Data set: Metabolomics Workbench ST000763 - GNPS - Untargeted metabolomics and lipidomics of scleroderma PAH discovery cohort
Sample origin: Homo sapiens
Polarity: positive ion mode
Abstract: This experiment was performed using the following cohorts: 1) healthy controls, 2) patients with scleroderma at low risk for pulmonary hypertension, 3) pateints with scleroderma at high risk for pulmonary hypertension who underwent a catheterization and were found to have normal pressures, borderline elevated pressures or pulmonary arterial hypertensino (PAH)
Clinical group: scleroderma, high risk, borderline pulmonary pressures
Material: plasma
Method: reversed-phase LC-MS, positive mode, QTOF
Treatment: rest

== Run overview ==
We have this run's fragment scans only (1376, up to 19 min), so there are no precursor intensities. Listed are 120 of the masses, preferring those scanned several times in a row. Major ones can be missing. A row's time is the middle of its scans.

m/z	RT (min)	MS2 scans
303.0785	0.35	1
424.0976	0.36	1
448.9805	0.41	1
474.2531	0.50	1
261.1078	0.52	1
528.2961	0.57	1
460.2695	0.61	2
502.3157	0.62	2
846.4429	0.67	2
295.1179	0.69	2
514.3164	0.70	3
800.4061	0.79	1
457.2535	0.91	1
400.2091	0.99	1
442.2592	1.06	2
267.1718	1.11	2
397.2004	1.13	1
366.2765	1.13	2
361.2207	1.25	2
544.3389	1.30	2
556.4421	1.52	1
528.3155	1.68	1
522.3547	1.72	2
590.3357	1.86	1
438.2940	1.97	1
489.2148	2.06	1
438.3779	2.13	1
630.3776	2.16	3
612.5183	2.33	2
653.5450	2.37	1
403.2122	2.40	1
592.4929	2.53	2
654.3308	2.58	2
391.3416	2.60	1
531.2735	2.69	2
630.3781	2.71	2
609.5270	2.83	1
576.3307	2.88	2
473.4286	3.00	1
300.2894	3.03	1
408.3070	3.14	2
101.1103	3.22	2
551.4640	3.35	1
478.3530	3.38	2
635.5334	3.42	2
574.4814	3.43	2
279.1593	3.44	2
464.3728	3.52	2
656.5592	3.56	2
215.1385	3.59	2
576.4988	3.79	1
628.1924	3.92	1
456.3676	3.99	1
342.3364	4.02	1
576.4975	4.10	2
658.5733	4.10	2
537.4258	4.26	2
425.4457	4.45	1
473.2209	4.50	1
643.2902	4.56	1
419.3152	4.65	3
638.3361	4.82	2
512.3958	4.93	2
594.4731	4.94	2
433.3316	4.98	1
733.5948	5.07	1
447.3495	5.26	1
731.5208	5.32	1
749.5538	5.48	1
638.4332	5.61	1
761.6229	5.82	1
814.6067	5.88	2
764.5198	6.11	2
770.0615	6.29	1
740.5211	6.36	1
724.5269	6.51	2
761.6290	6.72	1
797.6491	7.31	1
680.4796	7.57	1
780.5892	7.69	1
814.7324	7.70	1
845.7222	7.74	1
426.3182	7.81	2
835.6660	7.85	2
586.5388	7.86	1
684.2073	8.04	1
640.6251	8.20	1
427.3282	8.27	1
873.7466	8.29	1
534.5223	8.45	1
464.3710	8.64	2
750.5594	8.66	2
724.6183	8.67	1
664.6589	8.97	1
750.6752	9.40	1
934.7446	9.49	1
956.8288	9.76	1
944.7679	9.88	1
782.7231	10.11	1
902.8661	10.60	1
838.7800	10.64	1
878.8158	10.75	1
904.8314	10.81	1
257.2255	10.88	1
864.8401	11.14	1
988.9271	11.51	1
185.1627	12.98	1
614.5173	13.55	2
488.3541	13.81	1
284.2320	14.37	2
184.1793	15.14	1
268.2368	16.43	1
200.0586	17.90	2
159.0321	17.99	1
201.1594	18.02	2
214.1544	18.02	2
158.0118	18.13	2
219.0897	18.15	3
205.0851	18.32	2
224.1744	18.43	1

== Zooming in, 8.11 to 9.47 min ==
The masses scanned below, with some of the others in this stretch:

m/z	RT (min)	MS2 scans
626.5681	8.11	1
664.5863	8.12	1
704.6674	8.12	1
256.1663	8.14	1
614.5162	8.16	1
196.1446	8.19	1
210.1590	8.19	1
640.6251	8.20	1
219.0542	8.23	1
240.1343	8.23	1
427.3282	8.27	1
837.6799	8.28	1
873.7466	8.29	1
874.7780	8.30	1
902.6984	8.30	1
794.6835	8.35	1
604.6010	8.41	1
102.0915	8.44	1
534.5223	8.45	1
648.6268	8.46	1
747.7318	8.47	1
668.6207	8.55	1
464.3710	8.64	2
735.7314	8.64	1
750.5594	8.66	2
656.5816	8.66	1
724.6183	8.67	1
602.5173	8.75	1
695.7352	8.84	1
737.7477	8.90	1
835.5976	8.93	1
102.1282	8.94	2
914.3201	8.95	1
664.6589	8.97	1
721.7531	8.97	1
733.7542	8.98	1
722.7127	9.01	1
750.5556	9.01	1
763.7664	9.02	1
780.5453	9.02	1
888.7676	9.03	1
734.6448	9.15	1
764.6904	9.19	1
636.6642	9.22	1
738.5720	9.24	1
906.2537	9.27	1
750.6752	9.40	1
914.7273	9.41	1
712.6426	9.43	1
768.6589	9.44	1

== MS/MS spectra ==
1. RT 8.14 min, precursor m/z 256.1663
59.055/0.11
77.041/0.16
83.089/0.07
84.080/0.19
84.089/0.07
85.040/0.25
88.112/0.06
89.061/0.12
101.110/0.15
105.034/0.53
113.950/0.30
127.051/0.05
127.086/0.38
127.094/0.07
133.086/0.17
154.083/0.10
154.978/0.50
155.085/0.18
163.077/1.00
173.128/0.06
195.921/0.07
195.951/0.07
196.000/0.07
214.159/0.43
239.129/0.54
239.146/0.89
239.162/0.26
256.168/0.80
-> Fragments with one fitting formula: 88.112 C5H14N+, 85.040 C3H5N2O+, 84.080 C5H10N+. Commonly read as 84.080 (lysine or pipecolate immonium), though other structures fit. No confident formula. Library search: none.

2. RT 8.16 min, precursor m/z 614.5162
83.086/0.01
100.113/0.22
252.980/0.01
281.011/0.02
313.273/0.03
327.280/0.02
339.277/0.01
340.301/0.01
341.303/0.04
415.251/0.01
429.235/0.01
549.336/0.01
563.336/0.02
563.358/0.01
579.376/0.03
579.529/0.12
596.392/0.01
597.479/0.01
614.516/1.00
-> Fragments with one fitting formula: 100.113 C6H14N+, 83.086 C6H11+. No confident formula. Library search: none.

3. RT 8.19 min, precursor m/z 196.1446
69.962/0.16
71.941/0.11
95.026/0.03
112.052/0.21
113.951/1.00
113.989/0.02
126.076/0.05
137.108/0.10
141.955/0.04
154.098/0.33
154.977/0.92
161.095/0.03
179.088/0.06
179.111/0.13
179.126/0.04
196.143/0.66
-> Best ion formula, uncertain: C10H18N3O+. This ion alone may not settle the call. Much of the strong signal is not assigned to this ion.

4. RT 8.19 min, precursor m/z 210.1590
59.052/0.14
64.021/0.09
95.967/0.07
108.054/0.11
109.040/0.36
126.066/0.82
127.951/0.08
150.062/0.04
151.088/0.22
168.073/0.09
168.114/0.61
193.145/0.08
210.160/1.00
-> Best ion formula, uncertain: C11H20N3O+. A better scan would help confirm this.
Peak assignments:
- 109.040 C5H5N2O+
- 126.066 C5H8N3O+ loss of C6H12
- 168.114 C8H14N3O+ loss of C3H6
- 210.160 C11H20N3O+ precursor

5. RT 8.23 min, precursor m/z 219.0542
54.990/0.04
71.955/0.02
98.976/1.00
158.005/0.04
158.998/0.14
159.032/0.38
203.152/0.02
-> Likely metal adduct ion.

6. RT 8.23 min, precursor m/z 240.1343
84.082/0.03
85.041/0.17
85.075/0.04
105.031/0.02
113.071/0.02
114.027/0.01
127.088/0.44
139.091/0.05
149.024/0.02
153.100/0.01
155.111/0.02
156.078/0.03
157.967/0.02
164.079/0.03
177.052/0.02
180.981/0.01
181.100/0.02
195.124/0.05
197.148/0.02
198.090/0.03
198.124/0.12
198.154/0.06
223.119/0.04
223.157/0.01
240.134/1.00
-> Neutral losses: C2H2O to 198.124. Fragments with one fitting formula: 84.082 C5H10N+. No confident formula. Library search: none.

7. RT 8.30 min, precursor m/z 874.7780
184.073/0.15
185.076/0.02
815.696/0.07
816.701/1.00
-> Best ion formula, uncertain: C50H104N3O8+. This ion alone may not settle the call.
Peak assignments:
- 816.701 C46H94N3O8+ loss of C4H10

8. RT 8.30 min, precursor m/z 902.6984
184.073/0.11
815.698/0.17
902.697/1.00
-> Best ion formula, uncertain: C54H97NO7P+.

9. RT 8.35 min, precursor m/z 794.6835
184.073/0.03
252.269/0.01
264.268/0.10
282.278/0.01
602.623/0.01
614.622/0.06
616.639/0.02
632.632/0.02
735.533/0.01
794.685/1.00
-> Neutral losses: C6H10O5 to 632.632, C6H12O6 to 614.622. No confident formula. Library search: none.

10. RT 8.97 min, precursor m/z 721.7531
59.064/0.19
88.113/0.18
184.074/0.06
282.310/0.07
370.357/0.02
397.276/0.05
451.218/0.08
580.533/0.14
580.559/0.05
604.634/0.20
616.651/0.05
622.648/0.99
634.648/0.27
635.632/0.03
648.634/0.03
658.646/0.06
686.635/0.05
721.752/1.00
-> Tentative formulas, best first: C47H97N2O2+ 0.15. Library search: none.

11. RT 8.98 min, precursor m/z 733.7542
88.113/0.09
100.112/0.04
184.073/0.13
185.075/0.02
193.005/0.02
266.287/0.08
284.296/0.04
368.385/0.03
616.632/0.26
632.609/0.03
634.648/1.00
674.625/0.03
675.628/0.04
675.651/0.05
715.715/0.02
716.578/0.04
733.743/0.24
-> Fragments with one fitting formula: 88.113 C5H14N+. Tentative formulas, best first: C48H97N2O2+ 0.27. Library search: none.

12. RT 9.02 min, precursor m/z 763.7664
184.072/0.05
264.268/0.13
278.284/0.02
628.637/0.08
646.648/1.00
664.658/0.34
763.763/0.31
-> C49H99N2O3+; most likely C49H95NO3 as [M+NH4]+. No structure assigned.
Peak assignments:
- 264.268 C18H34N+
- 646.648 C43H84NO2+
- 664.658 C43H86NO3+ loss of C6H13N
- 763.763 C49H99N2O3+ precursor

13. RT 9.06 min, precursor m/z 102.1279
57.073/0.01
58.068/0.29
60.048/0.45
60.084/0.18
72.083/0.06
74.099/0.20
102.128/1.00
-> Best ion formula, uncertain: C6H16N+.

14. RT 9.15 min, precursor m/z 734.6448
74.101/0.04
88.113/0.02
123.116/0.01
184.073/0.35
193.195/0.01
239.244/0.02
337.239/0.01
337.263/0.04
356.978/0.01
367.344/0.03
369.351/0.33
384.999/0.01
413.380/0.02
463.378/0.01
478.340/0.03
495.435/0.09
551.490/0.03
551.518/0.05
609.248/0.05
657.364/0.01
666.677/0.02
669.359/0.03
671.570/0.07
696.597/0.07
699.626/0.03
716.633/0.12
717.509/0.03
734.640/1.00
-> Neutral losses: H2O to 716.633. Fragments with one fitting formula: 88.113 C5H14N+. No confident formula. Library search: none.

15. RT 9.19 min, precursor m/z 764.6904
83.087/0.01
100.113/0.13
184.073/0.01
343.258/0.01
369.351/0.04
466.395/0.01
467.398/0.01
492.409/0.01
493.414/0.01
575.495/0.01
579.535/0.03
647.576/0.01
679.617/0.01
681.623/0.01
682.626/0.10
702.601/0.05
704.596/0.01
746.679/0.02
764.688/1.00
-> Neutral losses: H2O to 746.679. Fragments with one fitting formula: 100.113 C6H14N+. No confident formula. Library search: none.

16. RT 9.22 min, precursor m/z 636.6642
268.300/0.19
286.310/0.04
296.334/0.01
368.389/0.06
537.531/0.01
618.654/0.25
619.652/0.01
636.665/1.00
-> [M+H]+ of C42H85NO2; a weak lead is N-[(2S,3R)-3-hydroxyoctadecan-2-yl]tetracosanamide, CCCCCCCCCCCCCCCCCCCCCCCC(=O)NC(C)C(O)CCCCCCCCCCCCCCC or something close to it.
Peak assignments:
- 268.300 C18H38N+
- 286.310 C18H40NO+
- 368.389 C24H50NO+
- 618.654 C42H84NO+ loss of H2O
- 636.665 C42H86NO2+ precursor

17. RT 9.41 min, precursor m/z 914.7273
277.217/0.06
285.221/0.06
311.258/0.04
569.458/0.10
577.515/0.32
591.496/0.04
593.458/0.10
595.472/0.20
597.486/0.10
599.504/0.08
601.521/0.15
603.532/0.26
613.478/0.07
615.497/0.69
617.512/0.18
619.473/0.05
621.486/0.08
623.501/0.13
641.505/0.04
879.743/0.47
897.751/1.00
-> Best ion formula, uncertain: C59H96NO6+. A better scan would help confirm this.
Peak assignments:
- 277.217 C18H29O2+
- 285.221 C20H29O+
- 569.458 C37H61O4+
- 577.515 C37H69O4+
- 593.458 C39H61O4+
- 595.472 C39H63O4+
- 597.486 C39H65O4+
- 599.504 C39H67O4+
- 601.521 C39H69O4+
- 603.532 C39H71O4+
- 615.497 C39H67O5+
- 617.512 C39H69O5+
- 619.473 C41H63O4+
- 621.486 C41H65O4+
- 623.501 C41H67O4+

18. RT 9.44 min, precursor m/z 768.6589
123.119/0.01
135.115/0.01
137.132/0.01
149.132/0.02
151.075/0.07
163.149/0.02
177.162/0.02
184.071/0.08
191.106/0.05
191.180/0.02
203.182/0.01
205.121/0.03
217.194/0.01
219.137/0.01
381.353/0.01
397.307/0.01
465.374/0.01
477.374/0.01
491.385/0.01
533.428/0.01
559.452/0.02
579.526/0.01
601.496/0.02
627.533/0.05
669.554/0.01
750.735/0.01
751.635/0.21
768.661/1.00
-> Neutral losses: NH3 to 751.635. Fragments with one fitting formula: 163.149 C12H19+, 149.132 C11H17+, 137.132 C10H17+. No confident formula. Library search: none.

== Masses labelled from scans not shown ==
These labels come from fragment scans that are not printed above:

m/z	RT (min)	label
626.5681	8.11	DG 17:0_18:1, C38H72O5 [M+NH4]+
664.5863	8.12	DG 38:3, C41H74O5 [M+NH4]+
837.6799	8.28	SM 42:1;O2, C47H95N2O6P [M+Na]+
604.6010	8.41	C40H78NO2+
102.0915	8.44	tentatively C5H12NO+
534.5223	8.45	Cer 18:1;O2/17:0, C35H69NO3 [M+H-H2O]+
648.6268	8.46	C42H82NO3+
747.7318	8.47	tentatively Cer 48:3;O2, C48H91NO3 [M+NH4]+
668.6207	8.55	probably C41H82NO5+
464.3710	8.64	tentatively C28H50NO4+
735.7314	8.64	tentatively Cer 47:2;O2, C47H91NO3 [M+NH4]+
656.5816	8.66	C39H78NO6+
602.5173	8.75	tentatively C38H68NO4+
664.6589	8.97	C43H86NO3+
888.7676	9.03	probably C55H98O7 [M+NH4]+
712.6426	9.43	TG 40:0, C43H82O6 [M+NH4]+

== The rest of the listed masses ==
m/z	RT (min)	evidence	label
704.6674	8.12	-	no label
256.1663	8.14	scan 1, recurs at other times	no label (perhaps background, or a peak's tail)
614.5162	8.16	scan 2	no label
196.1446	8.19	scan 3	tentatively C10H18N3O+ (the spectrum may be mixed)
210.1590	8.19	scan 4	tentatively C11H20N3O+
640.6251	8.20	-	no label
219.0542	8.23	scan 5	probably a metal adduct ion
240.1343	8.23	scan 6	no label
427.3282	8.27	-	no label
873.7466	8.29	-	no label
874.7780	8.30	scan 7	tentatively C50H104N3O8+
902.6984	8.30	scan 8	tentatively C54H97NO7P+
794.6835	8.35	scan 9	no label
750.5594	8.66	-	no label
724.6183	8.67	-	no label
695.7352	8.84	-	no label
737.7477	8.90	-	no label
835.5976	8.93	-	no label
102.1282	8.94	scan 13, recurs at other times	tentatively C6H16N+ (perhaps background, or a peak's tail)
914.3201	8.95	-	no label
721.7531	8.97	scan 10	no label
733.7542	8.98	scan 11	no label
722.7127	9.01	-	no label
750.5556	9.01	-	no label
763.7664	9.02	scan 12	probably C49H95NO3 [M+NH4]+
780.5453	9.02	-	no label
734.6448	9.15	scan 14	no label
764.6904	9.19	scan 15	no label
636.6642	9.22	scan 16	tentatively N-[(2S,3R)-3-hydroxyoctadecan-2-yl]tetracosanamide or an isomer, C42H85NO2 [M+H]+
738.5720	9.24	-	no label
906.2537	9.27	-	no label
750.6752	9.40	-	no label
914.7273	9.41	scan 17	tentatively C59H96NO6+
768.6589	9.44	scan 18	no label